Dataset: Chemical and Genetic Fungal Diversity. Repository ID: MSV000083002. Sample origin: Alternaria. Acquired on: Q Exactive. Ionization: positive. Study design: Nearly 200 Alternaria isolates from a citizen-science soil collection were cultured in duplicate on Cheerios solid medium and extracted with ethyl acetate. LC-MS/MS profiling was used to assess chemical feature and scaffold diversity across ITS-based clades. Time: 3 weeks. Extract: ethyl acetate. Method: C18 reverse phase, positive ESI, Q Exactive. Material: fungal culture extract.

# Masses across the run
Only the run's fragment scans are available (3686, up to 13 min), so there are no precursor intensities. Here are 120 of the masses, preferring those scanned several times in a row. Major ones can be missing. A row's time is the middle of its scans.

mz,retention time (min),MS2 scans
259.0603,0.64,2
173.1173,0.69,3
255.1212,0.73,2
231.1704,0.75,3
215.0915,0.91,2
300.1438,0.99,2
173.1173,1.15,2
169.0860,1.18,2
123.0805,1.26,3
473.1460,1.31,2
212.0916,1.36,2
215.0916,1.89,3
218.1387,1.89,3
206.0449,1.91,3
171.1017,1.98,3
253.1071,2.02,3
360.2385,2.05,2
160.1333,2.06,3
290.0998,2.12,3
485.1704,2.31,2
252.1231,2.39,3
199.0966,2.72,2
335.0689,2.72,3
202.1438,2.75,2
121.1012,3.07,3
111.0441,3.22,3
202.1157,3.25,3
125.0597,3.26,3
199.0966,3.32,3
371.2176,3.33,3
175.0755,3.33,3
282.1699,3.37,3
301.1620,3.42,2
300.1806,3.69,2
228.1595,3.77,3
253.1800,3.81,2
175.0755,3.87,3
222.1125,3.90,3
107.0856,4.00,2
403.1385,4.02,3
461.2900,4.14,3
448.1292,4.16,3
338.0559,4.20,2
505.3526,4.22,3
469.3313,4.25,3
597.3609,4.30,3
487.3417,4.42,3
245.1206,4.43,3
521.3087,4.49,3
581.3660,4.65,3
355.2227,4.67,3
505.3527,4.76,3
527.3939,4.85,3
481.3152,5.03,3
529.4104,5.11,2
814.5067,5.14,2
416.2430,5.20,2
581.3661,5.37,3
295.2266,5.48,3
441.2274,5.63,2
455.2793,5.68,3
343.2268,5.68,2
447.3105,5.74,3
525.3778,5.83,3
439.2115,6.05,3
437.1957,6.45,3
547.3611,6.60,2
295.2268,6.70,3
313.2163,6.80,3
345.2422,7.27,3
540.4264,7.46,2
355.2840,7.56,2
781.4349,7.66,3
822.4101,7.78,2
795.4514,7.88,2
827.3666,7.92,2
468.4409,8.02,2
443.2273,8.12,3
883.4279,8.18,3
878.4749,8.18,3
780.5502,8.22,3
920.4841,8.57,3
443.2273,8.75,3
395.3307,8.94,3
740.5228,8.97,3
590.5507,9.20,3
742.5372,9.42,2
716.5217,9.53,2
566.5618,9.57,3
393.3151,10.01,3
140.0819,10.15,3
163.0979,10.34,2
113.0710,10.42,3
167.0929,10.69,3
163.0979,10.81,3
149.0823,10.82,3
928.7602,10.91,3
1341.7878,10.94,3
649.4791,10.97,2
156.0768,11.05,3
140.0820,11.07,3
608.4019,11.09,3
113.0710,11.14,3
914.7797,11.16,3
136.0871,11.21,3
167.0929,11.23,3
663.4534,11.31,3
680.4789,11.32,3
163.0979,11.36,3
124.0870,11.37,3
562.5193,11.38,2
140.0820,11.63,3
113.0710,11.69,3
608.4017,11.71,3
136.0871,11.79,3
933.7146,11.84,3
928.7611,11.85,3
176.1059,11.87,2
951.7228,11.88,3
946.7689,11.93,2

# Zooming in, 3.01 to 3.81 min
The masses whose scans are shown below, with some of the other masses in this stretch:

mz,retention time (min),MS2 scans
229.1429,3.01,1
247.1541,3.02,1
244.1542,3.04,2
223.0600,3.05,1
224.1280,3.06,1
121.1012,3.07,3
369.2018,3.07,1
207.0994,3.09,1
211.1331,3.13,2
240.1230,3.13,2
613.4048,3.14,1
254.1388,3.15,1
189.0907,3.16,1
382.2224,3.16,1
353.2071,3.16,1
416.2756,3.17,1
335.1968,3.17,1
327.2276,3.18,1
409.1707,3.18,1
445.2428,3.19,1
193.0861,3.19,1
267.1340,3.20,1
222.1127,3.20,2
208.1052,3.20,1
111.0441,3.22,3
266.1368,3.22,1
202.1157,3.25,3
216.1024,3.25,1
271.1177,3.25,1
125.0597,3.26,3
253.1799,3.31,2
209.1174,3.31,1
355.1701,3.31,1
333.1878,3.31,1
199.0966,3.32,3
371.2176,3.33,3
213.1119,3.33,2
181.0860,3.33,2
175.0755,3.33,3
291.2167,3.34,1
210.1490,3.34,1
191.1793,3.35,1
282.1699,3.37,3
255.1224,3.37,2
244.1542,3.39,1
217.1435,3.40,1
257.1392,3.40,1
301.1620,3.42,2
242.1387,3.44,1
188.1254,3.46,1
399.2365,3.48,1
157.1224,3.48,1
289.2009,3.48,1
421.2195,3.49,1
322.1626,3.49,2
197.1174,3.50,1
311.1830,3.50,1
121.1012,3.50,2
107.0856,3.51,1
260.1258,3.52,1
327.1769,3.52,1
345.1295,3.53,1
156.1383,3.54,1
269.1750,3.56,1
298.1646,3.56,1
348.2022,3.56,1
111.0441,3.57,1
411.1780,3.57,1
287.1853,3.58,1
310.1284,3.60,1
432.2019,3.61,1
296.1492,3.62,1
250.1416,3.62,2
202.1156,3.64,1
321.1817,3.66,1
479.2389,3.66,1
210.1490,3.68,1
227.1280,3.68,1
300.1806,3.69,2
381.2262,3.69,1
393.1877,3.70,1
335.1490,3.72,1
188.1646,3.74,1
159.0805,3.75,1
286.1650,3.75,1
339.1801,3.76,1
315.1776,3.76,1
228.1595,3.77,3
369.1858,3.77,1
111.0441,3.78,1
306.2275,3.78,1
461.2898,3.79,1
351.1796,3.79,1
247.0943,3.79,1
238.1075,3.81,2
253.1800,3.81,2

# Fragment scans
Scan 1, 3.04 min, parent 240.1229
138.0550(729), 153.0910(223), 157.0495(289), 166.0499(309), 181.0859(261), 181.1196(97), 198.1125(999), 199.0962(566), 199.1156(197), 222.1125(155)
Composition C12H18NO4+; not identified further.
Peak formulas, by exact mass:
m/z 222.1125 C12H16NO3+
m/z 199.0962 C10H15O4+
m/z 198.1125 C10H16NO3+
m/z 181.0859 C10H13O3+
m/z 166.0499 C8H8NO3+
m/z 157.0495 C7H9O4+
m/z 153.0910 C9H13O2+
m/z 138.0550 C7H8NO2+

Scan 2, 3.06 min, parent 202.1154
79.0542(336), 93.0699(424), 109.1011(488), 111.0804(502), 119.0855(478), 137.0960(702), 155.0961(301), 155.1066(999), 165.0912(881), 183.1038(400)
Ion C10H17O4+, likely [M+H]+ of C10H16O4; structure open. The selected precursor is its M+1 isotope peak.

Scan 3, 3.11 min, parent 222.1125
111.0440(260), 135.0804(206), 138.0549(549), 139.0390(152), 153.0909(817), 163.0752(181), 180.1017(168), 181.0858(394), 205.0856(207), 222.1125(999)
Composition C12H16NO3+; not identified further.
Peak formulas, by exact mass:
m/z 222.1125 C12H16NO3+ (precursor)
m/z 205.0856 C12H13O3+
m/z 181.0858 C10H13O3+
m/z 180.1017 C10H14NO2+
m/z 163.0752 C10H11O2+
m/z 153.0909 C9H13O2+
m/z 139.0390 C7H7O3+
m/z 138.0549 C7H8NO2+
m/z 135.0804 C9H11O+
m/z 111.0440 C6H7O2+

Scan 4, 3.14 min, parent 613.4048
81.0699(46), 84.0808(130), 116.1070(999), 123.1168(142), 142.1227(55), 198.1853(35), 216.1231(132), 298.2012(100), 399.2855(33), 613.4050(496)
Ion C32H57N2O9+, likely [M+H]+ of C32H56N2O9; structure open.
Peak formulas, by exact mass:
m/z 613.4050 C32H57N2O9+ (precursor)
m/z 298.2012 C16H28NO4+
m/z 216.1231 C10H18NO4+
m/z 142.1227 C8H16NO+
m/z 123.1168 C9H15+
m/z 116.1070 C6H14NO+
m/z 84.0808 C5H10N+
m/z 81.0699 C6H9+

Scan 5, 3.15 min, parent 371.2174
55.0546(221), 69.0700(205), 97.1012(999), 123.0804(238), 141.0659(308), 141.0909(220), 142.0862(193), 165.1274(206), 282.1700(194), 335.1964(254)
Best ion formula, uncertain: C18H31N2O6+. This ion alone may not settle the call.
Peak formulas, by exact mass:
m/z 335.1964 C18H27N2O4+
m/z 282.1700 C15H24NO4+
m/z 165.1274 C11H17O+
m/z 142.0862 C7H12NO2+
m/z 141.0909 C8H13O2+
m/z 141.0659 C6H9N2O2+
m/z 123.0804 C8H11O+
m/z 97.1012 C7H13+
m/z 69.0700 C5H9+
m/z 55.0546 C4H7+

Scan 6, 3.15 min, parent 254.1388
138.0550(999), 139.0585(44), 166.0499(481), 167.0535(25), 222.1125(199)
Ion C13H20NO4+, likely [M+H]+ of C13H19NO4; structure open.
Peak formulas, by exact mass:
m/z 222.1125 C12H16NO3+
m/z 166.0499 C8H8NO3+
m/z 138.0550 C7H8NO2+

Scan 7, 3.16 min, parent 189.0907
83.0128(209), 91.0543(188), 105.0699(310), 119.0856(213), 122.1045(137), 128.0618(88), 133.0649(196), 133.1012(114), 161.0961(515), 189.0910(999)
Composition C12H13O2+; not identified further.
Peak formulas, by exact mass:
m/z 189.0910 C12H13O2+ (precursor)
m/z 161.0961 C11H13O+
m/z 133.1012 C10H13+
m/z 133.0649 C9H9O+
m/z 128.0618 C10H8+•
m/z 119.0856 C9H11+
m/z 105.0699 C8H9+
m/z 91.0543 C7H7+
m/z 83.0128 C4H3O2+

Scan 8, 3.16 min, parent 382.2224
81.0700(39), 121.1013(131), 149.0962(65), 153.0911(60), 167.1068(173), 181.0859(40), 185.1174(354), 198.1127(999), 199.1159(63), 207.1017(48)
Composition C20H32NO6+; not identified further.
Peak formulas, by exact mass:
m/z 207.1017 C12H15O3+
m/z 198.1127 C10H16NO3+
m/z 185.1174 C10H17O3+
m/z 181.0859 C10H13O3+
m/z 167.1068 C10H15O2+
m/z 153.0911 C9H13O2+
m/z 149.0962 C10H13O+

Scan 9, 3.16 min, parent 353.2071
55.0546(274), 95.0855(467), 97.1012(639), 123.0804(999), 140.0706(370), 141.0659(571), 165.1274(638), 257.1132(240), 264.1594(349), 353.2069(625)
Composition C18H29N2O5+; not identified further.
Peak formulas, by exact mass:
m/z 353.2069 C18H29N2O5+ (precursor)
m/z 264.1594 C15H22NO3+
m/z 257.1132 C11H17N2O5+
m/z 165.1274 C11H17O+
m/z 141.0659 C6H9N2O2+
m/z 140.0706 C7H10NO2+
m/z 123.0804 C8H11O+
m/z 97.1012 C7H13+
m/z 95.0855 C7H11+
m/z 55.0546 C4H7+

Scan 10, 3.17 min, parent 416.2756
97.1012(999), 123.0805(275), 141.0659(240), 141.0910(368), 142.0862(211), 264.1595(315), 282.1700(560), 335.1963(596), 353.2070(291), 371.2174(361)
Mass differences fit C2H7N to 371.2174. Candidate ion formulas, none certain: C20H38N3O6+ 0.54. Top candidate: [M+H]+ of C20H37N3O6. Assuming C20H38N3O6+: fragment formulas: 371.2174 C18H31N2O6+, 353.2070 C18H29N2O5+, 335.1963 C18H27N2O4+, 282.1700 C15H24NO4+, 142.0862 C7H12NO2+, 141.0910 C8H13O2+, 141.0659 C6H9N2O2+, 123.0805 C8H11O+, 97.1012 C7H13+. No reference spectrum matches.

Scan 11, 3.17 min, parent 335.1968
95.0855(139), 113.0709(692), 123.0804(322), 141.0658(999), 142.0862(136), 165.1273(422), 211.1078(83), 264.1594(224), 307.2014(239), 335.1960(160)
Composition C18H27N2O4+; not identified further.
Peak formulas, by exact mass:
m/z 335.1960 C18H27N2O4+ (precursor)
m/z 307.2014 C17H27N2O3+
m/z 264.1594 C15H22NO3+
m/z 211.1078 C10H15N2O3+
m/z 165.1273 C11H17O+
m/z 142.0862 C7H12NO2+
m/z 141.0658 C6H9N2O2+
m/z 123.0804 C8H11O+
m/z 113.0709 C5H9N2O+
m/z 95.0855 C7H11+

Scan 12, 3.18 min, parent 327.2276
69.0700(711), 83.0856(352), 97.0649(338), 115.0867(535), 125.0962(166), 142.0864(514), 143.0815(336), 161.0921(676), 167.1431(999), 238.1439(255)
Best ion formula, uncertain: C17H31N2O4+.
Peak formulas, by exact mass:
m/z 238.1439 C13H20NO3+
m/z 167.1431 C11H19O+
m/z 161.0921 C6H13N2O3+
m/z 143.0815 C6H11N2O2+
m/z 142.0864 C7H12NO2+
m/z 125.0962 C8H13O+
m/z 115.0867 C5H11N2O+
m/z 97.0649 C6H9O+
m/z 83.0856 C6H11+
m/z 69.0700 C5H9+

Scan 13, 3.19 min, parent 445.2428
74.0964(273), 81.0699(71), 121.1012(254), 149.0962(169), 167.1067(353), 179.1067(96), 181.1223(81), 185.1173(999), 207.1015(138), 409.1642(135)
By mass alone: 167.1067 C10H15O2+, 149.0962 C10H13O+, 81.0699 C6H9+, 74.0964 C4H12N+. Formula: undetermined. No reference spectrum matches.

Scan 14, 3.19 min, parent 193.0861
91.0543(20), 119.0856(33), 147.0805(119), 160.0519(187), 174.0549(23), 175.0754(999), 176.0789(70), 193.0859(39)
Ion C11H13O3+, likely [M+H]+ of C11H12O3; structure open.
Peak formulas, by exact mass:
m/z 193.0859 C11H13O3+ (precursor)
m/z 175.0754 C11H11O2+
m/z 160.0519 C10H8O2+•
m/z 147.0805 C10H11O+

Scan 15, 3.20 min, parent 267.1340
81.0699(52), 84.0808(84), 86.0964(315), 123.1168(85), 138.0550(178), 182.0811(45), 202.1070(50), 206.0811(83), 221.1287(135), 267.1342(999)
Ion C13H19N2O4+, likely [M+H]+ of C13H18N2O4; structure open.
Peak formulas, by exact mass:
m/z 267.1342 C13H19N2O4+ (precursor)
m/z 221.1287 C12H17N2O2+
m/z 206.0811 C11H12NO3+
m/z 202.1070 C9H16NO4+
m/z 182.0811 C9H12NO3+
m/z 138.0550 C7H8NO2+
m/z 123.1168 C9H15+
m/z 86.0964 C5H12N+
m/z 84.0808 C5H10N+
m/z 81.0699 C6H9+

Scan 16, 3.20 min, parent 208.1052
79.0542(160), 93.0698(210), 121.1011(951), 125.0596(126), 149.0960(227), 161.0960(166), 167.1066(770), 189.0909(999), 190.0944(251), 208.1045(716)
By mass alone: 125.0596 C7H9O2+, 79.0542 C6H7+. Formula: undetermined. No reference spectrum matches.

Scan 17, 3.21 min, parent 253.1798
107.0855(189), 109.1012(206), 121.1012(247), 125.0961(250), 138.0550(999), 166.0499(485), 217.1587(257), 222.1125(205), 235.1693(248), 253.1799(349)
Ion C15H25O3+, likely [M+H]+ of C15H24O3; structure open.
Peak formulas, by exact mass:
m/z 253.1799 C15H25O3+ (precursor)
m/z 235.1693 C15H23O2+
m/z 217.1587 C15H21O+
m/z 125.0961 C8H13O+
m/z 109.1012 C8H13+
m/z 107.0855 C8H11+

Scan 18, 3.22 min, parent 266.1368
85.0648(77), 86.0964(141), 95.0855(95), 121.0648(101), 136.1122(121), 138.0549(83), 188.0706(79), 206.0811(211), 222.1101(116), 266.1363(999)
By mass alone: 138.0549 C7H8NO2+, 136.1122 C9H14N+, 121.0648 C8H9O+, 95.0855 C7H11+, 86.0964 C5H12N+, 85.0648 C5H9O+. Possible markers: 86.0964 (leucine or isoleucine immonium). Formula: undetermined. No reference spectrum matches.

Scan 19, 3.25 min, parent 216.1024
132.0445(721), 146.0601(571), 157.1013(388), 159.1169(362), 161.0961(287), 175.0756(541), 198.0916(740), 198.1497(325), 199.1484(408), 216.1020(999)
Best ion formula, uncertain: C13H14NO2+.
Peak formulas, by exact mass:
m/z 216.1020 C13H14NO2+ (precursor)
m/z 198.0916 C13H12NO+
m/z 175.0756 C11H11O2+
m/z 161.0961 C11H13O+
m/z 157.1013 C12H13+
m/z 146.0601 C9H8NO+
m/z 132.0445 C8H6NO+

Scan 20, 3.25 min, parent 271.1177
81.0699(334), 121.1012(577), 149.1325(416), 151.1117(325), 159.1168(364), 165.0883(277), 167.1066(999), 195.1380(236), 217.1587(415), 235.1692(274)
Best ion formula, uncertain: C13H19O6+.
Peak formulas, by exact mass:
m/z 167.1066 C10H15O2+
m/z 159.1168 C12H15+
m/z 151.1117 C10H15O+
m/z 149.1325 C11H17+
m/z 81.0699 C6H9+

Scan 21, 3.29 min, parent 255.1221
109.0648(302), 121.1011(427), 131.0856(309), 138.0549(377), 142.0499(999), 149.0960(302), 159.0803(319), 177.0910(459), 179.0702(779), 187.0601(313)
Ion C13H19O5+, likely [M+H]+ of C13H18O5; structure open.
Peak formulas, by exact mass:
m/z 187.0601 C8H11O5+
m/z 179.0702 C10H11O3+
m/z 177.0910 C11H13O2+
m/z 159.0803 C11H11O+
m/z 149.0960 C10H13O+
m/z 131.0856 C10H11+
m/z 109.0648 C7H9O+

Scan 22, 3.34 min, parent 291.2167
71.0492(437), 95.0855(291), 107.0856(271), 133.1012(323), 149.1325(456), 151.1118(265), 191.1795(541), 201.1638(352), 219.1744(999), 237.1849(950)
Ion C15H31O5+, likely [M+H]+ of C15H30O5; structure open.
Peak formulas, by exact mass:
m/z 237.1849 C15H25O2+
m/z 219.1744 C15H23O+
m/z 201.1638 C15H21+
m/z 191.1795 C14H23+
m/z 151.1118 C10H15O+
m/z 149.1325 C11H17+
m/z 133.1012 C10H13+
m/z 107.0856 C8H11+
m/z 95.0855 C7H11+
m/z 71.0492 C4H7O+

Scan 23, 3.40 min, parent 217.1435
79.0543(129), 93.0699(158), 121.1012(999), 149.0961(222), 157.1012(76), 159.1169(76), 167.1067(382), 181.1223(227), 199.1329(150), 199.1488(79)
Ion C11H21O4+, likely [M+H]+ of C11H20O4; structure open.
Peak formulas, by exact mass:
m/z 199.1329 C11H19O3+
m/z 181.1223 C11H17O2+
m/z 167.1067 C10H15O2+
m/z 149.0961 C10H13O+
m/z 93.0699 C7H9+
m/z 79.0543 C6H7+

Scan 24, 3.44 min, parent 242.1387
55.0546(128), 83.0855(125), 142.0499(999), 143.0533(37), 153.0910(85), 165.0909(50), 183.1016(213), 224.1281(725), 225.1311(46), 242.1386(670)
Ion C12H20NO4+, likely [M+H]+ of C12H19NO4; structure open.
Peak formulas, by exact mass:
m/z 242.1386 C12H20NO4+ (precursor)
m/z 224.1281 C12H18NO3+
m/z 183.1016 C10H15O3+
m/z 165.0909 C10H13O2+
m/z 153.0910 C9H13O2+
m/z 142.0499 C6H8NO3+
m/z 83.0855 C6H11+
m/z 55.0546 C4H7+

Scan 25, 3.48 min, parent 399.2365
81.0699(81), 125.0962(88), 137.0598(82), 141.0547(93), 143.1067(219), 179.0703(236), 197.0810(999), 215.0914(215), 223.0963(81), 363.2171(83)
Ion C21H35O7+, likely [M+H]+ of C21H34O7; structure open.
Peak formulas, by exact mass:
m/z 363.2171 C21H31O5+
m/z 223.0963 C12H15O4+
m/z 215.0914 C10H15O5+
m/z 197.0810 C10H13O4+
m/z 179.0703 C10H11O3+
m/z 143.1067 C8H15O2+
m/z 141.0547 C7H9O3+
m/z 137.0598 C8H9O2+
m/z 125.0962 C8H13O+
m/z 81.0699 C6H9+

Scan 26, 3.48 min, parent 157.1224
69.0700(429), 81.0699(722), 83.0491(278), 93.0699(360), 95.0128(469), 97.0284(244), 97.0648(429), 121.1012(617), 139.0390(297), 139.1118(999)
Ion C9H17O2+, likely [M+H]+ of C9H16O2; structure open.
Ranked candidates for C9H16O2 [M+H]+:
Delta-nonalactone, CCCCC1CCCC(=O)O1 0.06
4-(2-hydroxypropan-2-yl)cyclohexan-1-one, CC(C)(O)C1CCC(=O)CC1 0.04
not listed 0.90
Peak formulas, by exact mass:
m/z 139.1118 C9H15O+
m/z 97.0648 C6H9O+
m/z 93.0699 C7H9+
m/z 83.0491 C5H7O+
m/z 81.0699 C6H9+
m/z 69.0700 C5H9+

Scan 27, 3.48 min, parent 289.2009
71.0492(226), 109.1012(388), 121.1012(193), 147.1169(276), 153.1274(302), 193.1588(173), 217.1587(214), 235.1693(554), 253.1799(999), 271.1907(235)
Ion C15H29O5+, likely [M+H]+ of C15H28O5; structure open.
Peak formulas, by exact mass:
m/z 271.1907 C15H27O4+
m/z 253.1799 C15H25O3+
m/z 235.1693 C15H23O2+
m/z 217.1587 C15H21O+
m/z 193.1588 C13H21O+
m/z 153.1274 C10H17O+
m/z 147.1169 C11H15+
m/z 109.1012 C8H13+
m/z 71.0492 C4H7O+

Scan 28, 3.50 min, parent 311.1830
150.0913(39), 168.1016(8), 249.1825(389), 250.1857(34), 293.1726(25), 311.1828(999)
Elutes with scan 27, and the two masses fit one molecule, C15H28O5, as [M+H]+ there and [M+Na]+ here. So this ion is probably C15H28NaO5+.
Ranked candidates for C15H28O5 [M+Na]+:
3-hydroxypentadecanedioic acid, O=C(O)CCCCCCCCCCCC(O)CC(=O)O 0.18
not listed 0.82
Peak formulas, by exact mass:
m/z 311.1828 C15H28NaO5+ (precursor)
m/z 293.1726 C15H26NaO4+
m/z 249.1825 C14H26NaO2+

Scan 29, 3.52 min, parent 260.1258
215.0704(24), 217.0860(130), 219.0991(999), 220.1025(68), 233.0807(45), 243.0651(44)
Best ion formula, uncertain: C13H19NNaO3+. This ion alone may not settle the call.
Peak formulas, by exact mass:
m/z 219.0991 C11H16NaO3+

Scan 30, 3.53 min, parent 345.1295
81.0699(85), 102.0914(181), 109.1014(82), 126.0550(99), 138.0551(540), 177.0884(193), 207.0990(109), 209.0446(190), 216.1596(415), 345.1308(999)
Best ion formula, uncertain: C17H22NaO6+. A better scan would help confirm this.

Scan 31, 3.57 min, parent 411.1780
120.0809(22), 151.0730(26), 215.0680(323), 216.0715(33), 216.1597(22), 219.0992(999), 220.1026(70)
Ion C22H28NaO6+, likely [M+Na]+ of C22H28O6; structure open.
Peak formulas, by exact mass:
m/z 219.0992 C11H16NaO3+
m/z 215.0680 C11H12NaO3+

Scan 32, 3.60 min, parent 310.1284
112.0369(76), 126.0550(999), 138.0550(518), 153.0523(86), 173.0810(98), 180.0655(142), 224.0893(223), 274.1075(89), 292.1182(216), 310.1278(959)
Ion C15H20NO6+, likely [M+H]+ of C15H19NO6; structure open.
Ranked candidates for C15H19NO6 [M+H]+:
CC(=O)NC1C(O)OC2COC(c3ccccc3)OC2C1O 0.20
CC(=O)NC(C=O)C(O)C1OC(c2ccccc2)OCC1O 0.03
not listed 0.77
Peak formulas, by exact mass:
m/z 310.1278 C15H20NO6+ (precursor)
m/z 292.1182 C15H18NO5+
m/z 274.1075 C15H16NO4+
m/z 180.0655 C9H10NO3+
m/z 173.0810 C8H13O4+
m/z 138.0550 C7H8NO2+
m/z 126.0550 C6H8NO2+

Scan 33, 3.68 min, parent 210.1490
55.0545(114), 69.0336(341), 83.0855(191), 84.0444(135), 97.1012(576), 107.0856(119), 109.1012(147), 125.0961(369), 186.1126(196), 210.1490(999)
Best ion formula, uncertain: C12H20NO2+.
Peak formulas, by exact mass:
m/z 210.1490 C12H20NO2+ (precursor)
m/z 125.0961 C8H13O+
m/z 109.1012 C8H13+
m/z 107.0856 C8H11+
m/z 97.1012 C7H13+
m/z 84.0444 C4H6NO+
m/z 83.0855 C6H11+
m/z 69.0336 C4H5O+
m/z 55.0545 C4H7+

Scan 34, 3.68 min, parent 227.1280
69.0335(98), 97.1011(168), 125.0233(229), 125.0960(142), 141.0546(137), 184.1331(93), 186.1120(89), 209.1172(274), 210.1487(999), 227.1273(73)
Best ion formula, uncertain: C12H19O4+. Much of the strong signal is not assigned to this ion.

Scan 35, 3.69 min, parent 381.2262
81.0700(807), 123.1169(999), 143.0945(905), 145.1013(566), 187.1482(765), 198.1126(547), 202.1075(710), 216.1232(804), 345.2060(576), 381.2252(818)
Mass differences fit 2 H2O to 345.2060. By mass alone: 145.1013 C11H13+, 123.1169 C9H15+, 81.0700 C6H9+. Formula: undetermined. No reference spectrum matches.

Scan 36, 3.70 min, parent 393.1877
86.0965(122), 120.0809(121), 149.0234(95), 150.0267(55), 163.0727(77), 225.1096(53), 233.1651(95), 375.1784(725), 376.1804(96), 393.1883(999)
Mass differences fit H2O to 375.1784. By mass alone: 120.0809 C8H10N+, 86.0965 C5H12N+. Possible markers: 120.0809 (phenylalanine immonium), 86.0965 (leucine or isoleucine immonium). Formula: undetermined. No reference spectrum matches.

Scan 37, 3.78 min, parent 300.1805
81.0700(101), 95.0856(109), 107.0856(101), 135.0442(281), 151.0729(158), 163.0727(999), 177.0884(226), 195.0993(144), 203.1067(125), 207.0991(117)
Composition C15H26NO5+; not identified further. Much of the strong signal is not assigned to this ion.

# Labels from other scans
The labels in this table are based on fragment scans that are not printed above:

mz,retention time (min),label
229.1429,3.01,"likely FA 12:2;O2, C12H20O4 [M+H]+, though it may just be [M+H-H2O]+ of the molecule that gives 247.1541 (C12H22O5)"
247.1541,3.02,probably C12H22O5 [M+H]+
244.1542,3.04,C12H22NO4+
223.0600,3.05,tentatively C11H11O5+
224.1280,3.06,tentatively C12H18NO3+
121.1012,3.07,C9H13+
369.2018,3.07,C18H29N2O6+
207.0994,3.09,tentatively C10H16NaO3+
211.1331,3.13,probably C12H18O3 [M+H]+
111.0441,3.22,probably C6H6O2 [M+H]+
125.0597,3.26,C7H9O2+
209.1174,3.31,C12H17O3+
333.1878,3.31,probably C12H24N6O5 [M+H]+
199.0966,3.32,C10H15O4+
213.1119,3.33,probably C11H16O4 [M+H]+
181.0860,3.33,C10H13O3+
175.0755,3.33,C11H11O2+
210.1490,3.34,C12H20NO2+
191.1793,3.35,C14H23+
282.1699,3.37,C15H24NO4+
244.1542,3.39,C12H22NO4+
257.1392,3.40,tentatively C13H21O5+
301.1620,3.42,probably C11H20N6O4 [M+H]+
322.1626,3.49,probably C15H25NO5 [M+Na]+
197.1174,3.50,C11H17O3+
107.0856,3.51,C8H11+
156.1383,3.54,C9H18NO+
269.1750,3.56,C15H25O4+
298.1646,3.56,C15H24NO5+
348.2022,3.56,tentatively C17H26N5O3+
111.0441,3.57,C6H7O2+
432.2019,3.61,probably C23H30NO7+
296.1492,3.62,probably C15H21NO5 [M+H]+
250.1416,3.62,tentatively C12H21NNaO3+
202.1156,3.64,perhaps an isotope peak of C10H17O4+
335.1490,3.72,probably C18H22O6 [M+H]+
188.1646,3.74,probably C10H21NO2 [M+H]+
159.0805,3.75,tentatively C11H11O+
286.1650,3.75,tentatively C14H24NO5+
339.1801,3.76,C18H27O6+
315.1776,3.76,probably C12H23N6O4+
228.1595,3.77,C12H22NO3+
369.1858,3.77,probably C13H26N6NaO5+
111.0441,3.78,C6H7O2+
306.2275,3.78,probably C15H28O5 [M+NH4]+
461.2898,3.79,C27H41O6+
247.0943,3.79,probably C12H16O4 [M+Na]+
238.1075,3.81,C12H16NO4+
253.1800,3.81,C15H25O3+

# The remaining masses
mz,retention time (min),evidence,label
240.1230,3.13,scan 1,C12H18NO4+
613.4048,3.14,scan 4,probably C32H56N2O9 [M+H]+
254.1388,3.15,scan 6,probably C13H19NO4 [M+H]+
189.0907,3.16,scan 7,C12H13O2+
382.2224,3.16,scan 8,C20H32NO6+
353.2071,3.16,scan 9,C18H29N2O5+
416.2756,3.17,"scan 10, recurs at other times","no label (perhaps background, or a peak's tail)"
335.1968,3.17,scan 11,C18H27N2O4+
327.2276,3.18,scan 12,tentatively C17H31N2O4+
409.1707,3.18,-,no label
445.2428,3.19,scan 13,no label
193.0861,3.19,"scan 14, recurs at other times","probably C11H12O3 [M+H]+ (perhaps background, or a peak's tail)"
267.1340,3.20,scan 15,probably C13H18N2O4 [M+H]+
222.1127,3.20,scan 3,C12H16NO3+
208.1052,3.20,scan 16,no label
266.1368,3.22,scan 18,no label
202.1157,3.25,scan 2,perhaps an isotope peak of C10H17O4+
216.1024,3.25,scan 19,tentatively C13H14NO2+
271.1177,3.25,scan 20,tentatively C13H19O6+
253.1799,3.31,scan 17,probably C15H24O3 [M+H]+
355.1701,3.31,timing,probably [M+Na]+ of the molecule that gives 333.1878 (C12H24N6O5)
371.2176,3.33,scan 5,tentatively C18H31N2O6+
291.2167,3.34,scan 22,probably C15H30O5 [M+H]+
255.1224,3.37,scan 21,probably C13H18O5 [M+H]+
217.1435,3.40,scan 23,probably C11H20O4 [M+H]+
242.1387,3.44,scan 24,probably C12H19NO4 [M+H]+
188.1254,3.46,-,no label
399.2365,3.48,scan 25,probably C21H34O7 [M+H]+
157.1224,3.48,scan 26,probably C9H16O2 [M+H]+
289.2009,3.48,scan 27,probably C15H28O5 [M+H]+
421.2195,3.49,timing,probably [M+Na]+ of the molecule that gives 399.2365 (C21H34O7)
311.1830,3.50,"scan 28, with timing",probably [M+Na]+ of the molecule that gives 289.2009 (C15H28O5)
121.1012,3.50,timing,probably [M+H-2H2O]+ of the molecule that gives 157.1224 (C9H16O2)
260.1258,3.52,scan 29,tentatively C13H19NNaO3+
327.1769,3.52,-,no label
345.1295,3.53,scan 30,tentatively C17H22NaO6+
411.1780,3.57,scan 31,probably C22H28O6 [M+Na]+
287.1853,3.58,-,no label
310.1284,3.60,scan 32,probably C15H19NO6 [M+H]+
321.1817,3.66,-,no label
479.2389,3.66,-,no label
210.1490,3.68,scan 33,tentatively C12H20NO2+
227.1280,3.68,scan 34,tentatively C12H19O4+ (the spectrum may be mixed)
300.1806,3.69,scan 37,probably C15H26NO5+ (the spectrum may be mixed)
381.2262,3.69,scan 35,no label
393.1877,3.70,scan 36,no label
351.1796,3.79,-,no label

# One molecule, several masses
- At 3.31 min, 2 masses probably come from one molecule, C12H24N6O5: 333.1878 [M+H]+ and 355.1701 [M+Na]+.
- At 3.48 min, 2 masses probably come from one molecule, C21H34O7: 399.2365 [M+H]+ and 421.2195 [M+Na]+.
- At 3.48 min, 2 masses probably come from one molecule, C9H16O2: 157.1224 [M+H]+ and 121.1012 [M+H-2H2O]+.
- At 3.48 min, 2 masses probably come from one molecule, C15H28O5: 289.2009 [M+H]+ and 311.1830 [M+Na]+.